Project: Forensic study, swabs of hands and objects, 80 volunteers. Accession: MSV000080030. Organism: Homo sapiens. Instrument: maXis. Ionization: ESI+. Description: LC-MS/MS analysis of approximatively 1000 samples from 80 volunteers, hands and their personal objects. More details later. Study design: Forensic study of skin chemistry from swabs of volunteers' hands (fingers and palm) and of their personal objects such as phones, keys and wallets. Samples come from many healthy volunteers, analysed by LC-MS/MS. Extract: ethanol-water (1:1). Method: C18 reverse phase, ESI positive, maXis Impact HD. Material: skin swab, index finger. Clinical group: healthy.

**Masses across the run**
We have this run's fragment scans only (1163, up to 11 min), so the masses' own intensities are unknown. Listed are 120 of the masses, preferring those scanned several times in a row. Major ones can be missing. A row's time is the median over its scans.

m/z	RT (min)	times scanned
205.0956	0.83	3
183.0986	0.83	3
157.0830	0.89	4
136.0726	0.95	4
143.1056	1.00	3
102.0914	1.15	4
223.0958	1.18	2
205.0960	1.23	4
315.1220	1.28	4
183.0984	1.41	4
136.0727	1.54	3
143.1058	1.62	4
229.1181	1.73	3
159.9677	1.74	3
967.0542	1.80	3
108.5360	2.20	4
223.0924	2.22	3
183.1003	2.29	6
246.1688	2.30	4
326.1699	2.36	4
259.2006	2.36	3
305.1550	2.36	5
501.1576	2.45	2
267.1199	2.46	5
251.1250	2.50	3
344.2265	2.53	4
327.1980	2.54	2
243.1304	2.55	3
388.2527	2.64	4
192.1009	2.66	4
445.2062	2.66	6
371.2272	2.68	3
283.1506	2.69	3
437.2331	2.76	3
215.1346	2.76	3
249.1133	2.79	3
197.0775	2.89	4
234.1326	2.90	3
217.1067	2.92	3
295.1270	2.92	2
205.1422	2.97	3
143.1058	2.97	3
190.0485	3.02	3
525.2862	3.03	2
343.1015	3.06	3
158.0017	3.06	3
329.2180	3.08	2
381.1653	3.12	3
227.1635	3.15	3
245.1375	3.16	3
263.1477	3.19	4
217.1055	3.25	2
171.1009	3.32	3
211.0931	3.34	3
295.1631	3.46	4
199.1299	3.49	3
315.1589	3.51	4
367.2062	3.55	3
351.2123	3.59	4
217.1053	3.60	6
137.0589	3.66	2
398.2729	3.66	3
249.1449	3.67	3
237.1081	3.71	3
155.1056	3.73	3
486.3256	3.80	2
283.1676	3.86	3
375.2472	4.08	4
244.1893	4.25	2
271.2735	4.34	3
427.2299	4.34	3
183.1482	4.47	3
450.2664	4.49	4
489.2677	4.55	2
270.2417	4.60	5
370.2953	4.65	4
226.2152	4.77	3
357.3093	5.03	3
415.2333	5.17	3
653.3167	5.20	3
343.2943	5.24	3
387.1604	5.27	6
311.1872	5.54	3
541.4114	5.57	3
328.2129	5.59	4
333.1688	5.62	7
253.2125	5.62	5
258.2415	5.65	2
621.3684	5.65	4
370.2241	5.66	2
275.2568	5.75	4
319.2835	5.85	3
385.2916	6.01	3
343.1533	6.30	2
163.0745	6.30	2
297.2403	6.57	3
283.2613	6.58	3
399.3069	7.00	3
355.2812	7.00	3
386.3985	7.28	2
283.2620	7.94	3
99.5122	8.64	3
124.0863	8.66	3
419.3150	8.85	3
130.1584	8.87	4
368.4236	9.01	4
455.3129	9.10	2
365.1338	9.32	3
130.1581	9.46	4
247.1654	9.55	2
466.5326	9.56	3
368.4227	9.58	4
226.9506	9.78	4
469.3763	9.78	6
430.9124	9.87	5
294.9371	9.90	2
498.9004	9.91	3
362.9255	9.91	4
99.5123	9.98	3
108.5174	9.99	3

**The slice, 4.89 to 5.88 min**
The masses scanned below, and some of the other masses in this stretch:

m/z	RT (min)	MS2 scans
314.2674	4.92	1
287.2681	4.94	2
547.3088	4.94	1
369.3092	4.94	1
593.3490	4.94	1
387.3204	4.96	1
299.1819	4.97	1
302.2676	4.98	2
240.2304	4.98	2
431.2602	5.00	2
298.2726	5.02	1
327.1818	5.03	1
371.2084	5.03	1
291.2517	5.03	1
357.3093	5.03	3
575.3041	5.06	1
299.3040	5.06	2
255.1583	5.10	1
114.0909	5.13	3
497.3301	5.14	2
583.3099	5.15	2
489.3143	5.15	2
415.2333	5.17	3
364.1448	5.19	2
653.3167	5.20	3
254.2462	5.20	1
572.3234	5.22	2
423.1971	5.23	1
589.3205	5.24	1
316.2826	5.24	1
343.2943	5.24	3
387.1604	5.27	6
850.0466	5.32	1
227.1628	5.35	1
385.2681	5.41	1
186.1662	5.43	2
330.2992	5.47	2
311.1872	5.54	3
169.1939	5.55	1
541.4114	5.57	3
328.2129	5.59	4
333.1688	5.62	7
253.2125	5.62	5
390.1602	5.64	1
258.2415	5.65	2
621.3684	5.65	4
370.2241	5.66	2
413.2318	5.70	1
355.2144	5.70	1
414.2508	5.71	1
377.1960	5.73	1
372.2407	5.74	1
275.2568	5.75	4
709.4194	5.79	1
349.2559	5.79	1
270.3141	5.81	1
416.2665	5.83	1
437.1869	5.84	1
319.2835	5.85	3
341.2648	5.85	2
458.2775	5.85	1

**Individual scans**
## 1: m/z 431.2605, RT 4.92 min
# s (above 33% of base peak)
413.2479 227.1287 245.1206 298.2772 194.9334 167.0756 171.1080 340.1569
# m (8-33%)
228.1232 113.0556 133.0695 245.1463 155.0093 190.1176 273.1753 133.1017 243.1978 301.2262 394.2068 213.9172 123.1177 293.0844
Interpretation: Losses from the precursor: H2O to 413.2479. Small ions: 133.1017 C10H13+.

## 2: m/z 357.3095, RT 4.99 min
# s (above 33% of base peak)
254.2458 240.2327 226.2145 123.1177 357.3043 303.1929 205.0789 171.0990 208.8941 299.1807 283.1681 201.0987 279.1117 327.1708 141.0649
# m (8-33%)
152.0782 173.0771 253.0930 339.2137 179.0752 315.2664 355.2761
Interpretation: Small ions: 141.0649 C6H9N2O2+. Ranked ion formulas (unconfirmed): C20H41N2O3+, score 0.13.

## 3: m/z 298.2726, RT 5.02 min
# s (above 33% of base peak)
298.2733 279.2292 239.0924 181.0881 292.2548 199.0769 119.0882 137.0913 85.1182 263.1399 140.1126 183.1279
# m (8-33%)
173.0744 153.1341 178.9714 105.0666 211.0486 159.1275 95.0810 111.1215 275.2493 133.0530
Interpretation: Best ion formula, uncertain: C18H36NO2+. Some main peaks are unassigned, so the spectrum may be mixed.

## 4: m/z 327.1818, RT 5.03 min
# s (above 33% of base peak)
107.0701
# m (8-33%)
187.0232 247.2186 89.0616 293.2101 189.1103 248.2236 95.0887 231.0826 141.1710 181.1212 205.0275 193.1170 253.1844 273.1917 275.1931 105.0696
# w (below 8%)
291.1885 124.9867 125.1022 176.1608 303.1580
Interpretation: Small ions: 107.0701 C4H11O3+, 105.0696 C8H9+.

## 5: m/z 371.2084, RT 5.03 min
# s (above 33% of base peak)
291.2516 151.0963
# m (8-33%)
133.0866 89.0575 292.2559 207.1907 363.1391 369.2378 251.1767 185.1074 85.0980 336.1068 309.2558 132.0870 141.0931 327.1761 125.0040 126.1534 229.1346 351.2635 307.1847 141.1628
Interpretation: Losses from the precursor: SO3 to 291.2516. Small ions: 141.1628 C10H21+.

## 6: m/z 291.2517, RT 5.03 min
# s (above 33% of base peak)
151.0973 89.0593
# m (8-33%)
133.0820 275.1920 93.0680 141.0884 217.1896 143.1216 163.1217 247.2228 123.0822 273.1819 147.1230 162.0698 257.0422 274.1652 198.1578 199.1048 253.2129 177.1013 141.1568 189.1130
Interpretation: Best ion formula, uncertain: C16H35O4+. Some main peaks are unassigned, so the spectrum may be mixed.

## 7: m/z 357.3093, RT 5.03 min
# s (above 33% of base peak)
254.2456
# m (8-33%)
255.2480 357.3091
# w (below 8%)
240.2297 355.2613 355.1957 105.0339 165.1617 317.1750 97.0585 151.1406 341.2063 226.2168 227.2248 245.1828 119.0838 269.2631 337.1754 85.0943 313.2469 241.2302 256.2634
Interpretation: Best ion formula, uncertain: C20H41N2O3+. This scan alone may not settle the call.
Assigned peaks:
105.0339: C7H5O+
226.2168: C14H28NO+
240.2297: C15H30NO+
254.2456: C16H32NO+
357.3091: precursor

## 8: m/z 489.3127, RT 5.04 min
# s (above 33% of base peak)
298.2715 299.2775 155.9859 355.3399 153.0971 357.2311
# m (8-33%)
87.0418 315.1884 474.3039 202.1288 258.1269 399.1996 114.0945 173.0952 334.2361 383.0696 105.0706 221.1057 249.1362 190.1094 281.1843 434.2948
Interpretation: Small ions: 105.0706 C8H9+.

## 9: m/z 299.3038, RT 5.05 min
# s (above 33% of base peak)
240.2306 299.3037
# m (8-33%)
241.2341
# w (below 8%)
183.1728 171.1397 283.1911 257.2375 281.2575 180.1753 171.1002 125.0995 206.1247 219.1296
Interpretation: C18H39N2O+; most likely C18H38N2O as [M+H]+. No structure assigned. This scan alone may not settle the call.
Assigned peaks:
240.2306: C15H30NO+ (C3H9N lost)
299.3037: precursor
Candidates for C18H39N2O [M]+, with the chance of each:
3-(dodecanoylamino)propyl-trimethylazanium, CCCCCCCCCCCC(=O)NCCC[N+](C)(C)C (0.15)
something else (0.85)

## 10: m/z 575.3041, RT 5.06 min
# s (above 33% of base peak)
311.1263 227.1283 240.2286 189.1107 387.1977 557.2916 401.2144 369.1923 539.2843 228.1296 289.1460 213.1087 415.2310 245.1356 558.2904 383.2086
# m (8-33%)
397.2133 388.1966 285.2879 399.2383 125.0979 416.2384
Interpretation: Best ion formula, uncertain: C28H47O12+. The call may need more than this one scan.

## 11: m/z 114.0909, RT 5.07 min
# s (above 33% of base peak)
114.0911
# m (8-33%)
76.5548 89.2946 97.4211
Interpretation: Composition C6H12NO+; not identified further. This scan alone may not settle the call.

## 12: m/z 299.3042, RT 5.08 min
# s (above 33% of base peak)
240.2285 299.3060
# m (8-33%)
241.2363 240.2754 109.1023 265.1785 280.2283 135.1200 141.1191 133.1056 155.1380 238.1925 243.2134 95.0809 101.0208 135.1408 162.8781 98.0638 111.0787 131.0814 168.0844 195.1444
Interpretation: Best ion formula, uncertain: C18H39N2O+. This scan alone may not settle the call. Some main peaks are unassigned, so the spectrum may be mixed.

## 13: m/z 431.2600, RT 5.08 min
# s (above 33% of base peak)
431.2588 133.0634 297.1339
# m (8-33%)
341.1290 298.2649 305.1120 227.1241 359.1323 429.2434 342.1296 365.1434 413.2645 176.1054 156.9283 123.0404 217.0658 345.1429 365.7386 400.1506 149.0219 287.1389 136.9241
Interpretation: Composition C20H40NaO8+; not identified further. This ion alone may not settle the call.

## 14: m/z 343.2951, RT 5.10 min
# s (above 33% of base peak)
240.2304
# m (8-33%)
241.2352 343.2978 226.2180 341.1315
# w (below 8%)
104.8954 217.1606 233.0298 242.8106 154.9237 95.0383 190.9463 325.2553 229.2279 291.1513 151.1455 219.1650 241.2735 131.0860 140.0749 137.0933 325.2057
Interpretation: Composition C19H39N2O3+; not identified further.
Assigned peaks:
131.0860: C10H11+
229.2279: C13H29N2O+
240.2304: C15H30NO+
343.2978: precursor

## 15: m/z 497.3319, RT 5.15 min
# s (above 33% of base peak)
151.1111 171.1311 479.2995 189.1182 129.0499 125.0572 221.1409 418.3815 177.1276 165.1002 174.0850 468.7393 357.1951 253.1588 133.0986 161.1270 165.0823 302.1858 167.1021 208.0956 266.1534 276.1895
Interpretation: Best ion formula, uncertain: C24H49O10+. This scan alone may not settle the call. Some main peaks are unassigned, so the spectrum may be mixed.

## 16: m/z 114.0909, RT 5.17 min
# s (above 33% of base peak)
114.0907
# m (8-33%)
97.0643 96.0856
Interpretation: Composition C6H12NO+; not identified further.
Assigned peaks:
97.0643: C6H9O+ (NH3 lost)
114.0907: precursor

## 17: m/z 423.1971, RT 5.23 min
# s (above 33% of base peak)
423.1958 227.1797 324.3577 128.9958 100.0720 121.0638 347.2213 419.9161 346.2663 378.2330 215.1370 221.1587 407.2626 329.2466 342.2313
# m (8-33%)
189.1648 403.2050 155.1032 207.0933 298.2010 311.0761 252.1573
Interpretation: Best ion formula, uncertain: C20H32NaO8+. This ion alone may not settle the call. Some main peaks are unassigned, so the spectrum may be mixed.

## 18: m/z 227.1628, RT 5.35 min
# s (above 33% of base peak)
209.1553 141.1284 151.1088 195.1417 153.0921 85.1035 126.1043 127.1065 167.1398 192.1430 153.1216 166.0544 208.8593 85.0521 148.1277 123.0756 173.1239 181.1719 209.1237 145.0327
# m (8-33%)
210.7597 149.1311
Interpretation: C13H23O3+; most likely C13H22O3 as [M+H]+. No structure assigned. Some main peaks are unassigned, so the spectrum may be mixed.

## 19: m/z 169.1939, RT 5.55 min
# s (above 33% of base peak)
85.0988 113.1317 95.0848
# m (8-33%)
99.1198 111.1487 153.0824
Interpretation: Composition C12H25+; not identified further. This scan alone may not settle the call. Some main peaks are unassigned, so the spectrum may be mixed.

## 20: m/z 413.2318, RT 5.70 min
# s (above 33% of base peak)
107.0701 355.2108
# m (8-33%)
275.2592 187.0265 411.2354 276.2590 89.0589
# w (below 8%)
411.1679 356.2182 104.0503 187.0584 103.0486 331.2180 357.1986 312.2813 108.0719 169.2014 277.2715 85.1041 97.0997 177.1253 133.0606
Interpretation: Small ions: 107.0701 C4H11O3+, 104.0503 C7H6N+, 89.0589 C4H9O2+.

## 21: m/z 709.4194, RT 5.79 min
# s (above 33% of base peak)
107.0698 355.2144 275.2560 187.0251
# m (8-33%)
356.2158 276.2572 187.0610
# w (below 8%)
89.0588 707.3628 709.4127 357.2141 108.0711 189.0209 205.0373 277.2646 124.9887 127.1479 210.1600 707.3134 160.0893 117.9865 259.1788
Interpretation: Best ion formula, uncertain: C32H69O12S2+.
Assigned peaks:
89.0588: C4H9O2+
107.0698: C4H11O3+
187.0251: C8H11OS2+
187.0610: C9H15S2+
189.0209: C7H9O4S+
275.2560: C16H35O3+
355.2144: C16H35O6S+
709.4127: precursor

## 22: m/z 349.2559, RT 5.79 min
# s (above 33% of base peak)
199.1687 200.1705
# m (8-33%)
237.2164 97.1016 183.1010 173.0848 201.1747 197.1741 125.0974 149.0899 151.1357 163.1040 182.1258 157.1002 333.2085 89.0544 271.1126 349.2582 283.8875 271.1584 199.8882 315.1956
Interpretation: Small ions: 97.1016 C7H13+.

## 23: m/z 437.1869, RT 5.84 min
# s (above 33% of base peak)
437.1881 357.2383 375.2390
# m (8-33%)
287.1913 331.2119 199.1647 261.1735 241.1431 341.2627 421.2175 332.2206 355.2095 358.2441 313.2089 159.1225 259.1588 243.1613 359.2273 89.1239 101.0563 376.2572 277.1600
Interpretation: Small ions: 159.1225 C6H15N4O+.

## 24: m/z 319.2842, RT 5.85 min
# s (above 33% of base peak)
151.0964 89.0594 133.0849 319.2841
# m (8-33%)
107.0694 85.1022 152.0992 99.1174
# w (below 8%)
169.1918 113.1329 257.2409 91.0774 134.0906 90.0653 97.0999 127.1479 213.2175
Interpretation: Composition C18H39O4+; not identified further.
Assigned peaks:
97.0999: C7H13+
99.1174: C7H15+
107.0694: C4H11O3+
113.1329: C8H17+
151.0964: C6H15O4+
319.2841: precursor

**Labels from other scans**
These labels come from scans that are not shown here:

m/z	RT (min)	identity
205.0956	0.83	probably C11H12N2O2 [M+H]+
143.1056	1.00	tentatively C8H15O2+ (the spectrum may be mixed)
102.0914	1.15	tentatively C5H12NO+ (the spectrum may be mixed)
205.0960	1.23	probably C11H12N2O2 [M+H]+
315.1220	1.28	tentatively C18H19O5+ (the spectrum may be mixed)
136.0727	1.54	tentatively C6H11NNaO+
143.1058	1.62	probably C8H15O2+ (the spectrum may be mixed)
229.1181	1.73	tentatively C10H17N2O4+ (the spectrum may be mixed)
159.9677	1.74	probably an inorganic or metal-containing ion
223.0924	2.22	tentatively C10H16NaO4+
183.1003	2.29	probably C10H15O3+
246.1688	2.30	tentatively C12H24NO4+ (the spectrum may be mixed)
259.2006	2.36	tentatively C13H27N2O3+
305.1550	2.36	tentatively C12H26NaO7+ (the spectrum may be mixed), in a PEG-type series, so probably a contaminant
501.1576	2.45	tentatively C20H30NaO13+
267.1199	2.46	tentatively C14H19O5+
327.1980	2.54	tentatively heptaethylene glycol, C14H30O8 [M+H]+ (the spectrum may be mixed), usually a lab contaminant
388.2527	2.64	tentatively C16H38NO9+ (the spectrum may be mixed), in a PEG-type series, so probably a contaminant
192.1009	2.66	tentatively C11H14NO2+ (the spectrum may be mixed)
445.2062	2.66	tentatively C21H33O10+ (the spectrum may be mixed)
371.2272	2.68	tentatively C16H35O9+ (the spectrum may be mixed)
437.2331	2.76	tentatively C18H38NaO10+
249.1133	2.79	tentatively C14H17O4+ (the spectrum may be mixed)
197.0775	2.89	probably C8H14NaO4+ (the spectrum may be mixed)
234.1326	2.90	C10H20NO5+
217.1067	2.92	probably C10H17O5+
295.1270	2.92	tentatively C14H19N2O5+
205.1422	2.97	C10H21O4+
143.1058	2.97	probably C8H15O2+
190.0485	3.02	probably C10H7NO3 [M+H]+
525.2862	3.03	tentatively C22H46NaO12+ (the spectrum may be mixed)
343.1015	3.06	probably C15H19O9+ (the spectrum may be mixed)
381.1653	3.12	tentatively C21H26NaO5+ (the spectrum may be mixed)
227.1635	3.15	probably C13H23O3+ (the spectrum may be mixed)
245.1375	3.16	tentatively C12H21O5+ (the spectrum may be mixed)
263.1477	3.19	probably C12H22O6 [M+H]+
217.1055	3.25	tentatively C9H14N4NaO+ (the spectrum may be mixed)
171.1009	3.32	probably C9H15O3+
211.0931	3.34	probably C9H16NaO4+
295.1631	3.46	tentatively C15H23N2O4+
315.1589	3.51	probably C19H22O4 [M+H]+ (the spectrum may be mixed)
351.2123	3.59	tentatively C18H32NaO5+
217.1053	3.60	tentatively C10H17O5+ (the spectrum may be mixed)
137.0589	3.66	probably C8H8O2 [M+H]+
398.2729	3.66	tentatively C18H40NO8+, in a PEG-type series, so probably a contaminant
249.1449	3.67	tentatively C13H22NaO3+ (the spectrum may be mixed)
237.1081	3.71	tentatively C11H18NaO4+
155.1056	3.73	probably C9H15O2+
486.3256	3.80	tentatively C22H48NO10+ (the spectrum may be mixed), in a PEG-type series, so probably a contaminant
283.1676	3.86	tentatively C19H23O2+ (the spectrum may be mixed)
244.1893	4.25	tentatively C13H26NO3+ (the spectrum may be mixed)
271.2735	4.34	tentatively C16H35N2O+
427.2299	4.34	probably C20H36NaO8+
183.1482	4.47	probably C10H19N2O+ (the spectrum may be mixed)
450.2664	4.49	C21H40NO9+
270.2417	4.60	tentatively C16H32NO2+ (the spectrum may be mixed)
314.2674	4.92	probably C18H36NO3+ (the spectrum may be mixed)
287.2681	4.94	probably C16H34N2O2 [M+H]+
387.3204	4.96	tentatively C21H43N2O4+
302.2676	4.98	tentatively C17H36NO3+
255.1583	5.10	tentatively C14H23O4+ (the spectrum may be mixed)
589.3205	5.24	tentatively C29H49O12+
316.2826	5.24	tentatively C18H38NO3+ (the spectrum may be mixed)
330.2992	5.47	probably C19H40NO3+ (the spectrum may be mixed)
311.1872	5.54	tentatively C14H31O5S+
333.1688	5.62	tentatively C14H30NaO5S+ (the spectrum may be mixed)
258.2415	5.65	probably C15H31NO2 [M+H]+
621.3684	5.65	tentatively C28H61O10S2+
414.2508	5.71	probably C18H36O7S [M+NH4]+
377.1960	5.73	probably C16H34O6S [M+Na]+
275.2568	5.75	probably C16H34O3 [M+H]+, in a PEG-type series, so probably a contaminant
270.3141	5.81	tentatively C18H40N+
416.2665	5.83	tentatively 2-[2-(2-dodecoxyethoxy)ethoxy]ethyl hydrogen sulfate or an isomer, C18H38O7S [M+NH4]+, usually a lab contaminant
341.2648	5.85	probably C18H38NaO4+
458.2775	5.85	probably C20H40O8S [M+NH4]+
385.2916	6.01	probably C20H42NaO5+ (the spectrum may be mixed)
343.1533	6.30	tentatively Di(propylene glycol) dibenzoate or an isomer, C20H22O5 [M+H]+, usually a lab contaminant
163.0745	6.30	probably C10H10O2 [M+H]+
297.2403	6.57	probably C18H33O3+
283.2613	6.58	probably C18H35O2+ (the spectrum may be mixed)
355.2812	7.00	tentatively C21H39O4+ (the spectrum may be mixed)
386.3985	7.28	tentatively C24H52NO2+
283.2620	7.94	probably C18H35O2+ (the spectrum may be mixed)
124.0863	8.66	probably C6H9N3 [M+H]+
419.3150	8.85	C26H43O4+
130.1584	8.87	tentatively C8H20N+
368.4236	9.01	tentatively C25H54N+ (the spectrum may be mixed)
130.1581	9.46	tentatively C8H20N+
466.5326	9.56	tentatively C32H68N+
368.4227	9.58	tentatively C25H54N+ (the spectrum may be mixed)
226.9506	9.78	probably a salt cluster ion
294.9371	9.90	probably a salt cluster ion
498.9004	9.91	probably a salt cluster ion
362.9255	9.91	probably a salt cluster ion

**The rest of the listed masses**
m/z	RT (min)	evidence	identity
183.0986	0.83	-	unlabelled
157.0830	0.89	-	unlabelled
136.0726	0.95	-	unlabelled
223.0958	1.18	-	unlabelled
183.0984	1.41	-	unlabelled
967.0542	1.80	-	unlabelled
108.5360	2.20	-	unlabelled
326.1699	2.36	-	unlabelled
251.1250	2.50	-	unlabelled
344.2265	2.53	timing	probably [M+NH4]+ of the molecule that gives 327.1980 (tentatively heptaethylene glycol), usually a lab contaminant
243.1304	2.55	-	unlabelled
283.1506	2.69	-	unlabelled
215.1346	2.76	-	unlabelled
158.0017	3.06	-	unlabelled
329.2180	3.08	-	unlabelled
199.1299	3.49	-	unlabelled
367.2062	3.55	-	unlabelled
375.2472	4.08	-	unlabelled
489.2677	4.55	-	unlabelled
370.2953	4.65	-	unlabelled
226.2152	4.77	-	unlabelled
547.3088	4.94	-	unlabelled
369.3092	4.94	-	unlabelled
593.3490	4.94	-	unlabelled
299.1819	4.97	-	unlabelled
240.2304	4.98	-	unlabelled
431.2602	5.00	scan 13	probably C20H40NaO8+
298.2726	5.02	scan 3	tentatively C18H36NO2+ (the spectrum may be mixed)
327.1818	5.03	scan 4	unlabelled
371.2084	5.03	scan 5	unlabelled
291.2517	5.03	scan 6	tentatively C16H35O4+ (the spectrum may be mixed)
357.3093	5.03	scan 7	tentatively C20H41N2O3+
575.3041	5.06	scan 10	tentatively C28H47O12+
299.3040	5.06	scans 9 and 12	probably C18H38N2O [M+H]+
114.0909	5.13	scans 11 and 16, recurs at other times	probably C6H12NO+ (perhaps background, or a peak's tail)
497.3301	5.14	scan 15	tentatively C24H49O10+ (the spectrum may be mixed)
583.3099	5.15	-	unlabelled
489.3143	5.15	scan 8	unlabelled
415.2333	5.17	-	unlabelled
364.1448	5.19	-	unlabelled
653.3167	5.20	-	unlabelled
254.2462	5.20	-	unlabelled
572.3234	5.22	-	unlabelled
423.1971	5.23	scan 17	tentatively C20H32NaO8+ (the spectrum may be mixed)
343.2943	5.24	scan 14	C19H39N2O3+
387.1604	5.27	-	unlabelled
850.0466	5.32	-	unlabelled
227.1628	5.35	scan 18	probably C13H22O3 [M+H]+ (the spectrum may be mixed)
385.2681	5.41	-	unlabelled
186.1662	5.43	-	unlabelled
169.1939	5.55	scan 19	probably C12H25+ (the spectrum may be mixed)
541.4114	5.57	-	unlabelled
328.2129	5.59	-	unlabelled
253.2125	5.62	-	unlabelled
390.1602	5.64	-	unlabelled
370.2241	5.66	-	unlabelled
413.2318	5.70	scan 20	unlabelled
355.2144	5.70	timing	probably [M+H]+ of the molecule that gives 377.1960 (C16H34O6S)
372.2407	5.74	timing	probably [M+NH4]+ of the molecule that gives 377.1960 (C16H34O6S)
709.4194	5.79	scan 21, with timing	probably [2M+H]+ of the molecule that gives 377.1960 (C16H34O6S)
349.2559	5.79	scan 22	unlabelled
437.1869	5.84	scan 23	unlabelled
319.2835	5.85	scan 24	C18H39O4+, in a PEG-type series, so probably a contaminant
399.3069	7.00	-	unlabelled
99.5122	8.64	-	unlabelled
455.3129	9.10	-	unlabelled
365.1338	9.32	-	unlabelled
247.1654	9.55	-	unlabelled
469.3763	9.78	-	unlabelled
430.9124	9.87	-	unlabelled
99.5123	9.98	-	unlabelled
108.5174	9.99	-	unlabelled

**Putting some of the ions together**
- At 2.54 min, 2 masses probably come from one molecule, tentatively heptaethylene glycol (C14H30O8), usually a lab contaminant: 327.1980 [M+H]+ and 344.2265 [M+NH4]+.
- At 5.73 min, 4 masses probably come from one molecule, C16H34O6S: 377.1960 [M+Na]+, 355.2144 [M+H]+, 372.2407 [M+NH4]+ and 709.4194 [2M+H]+.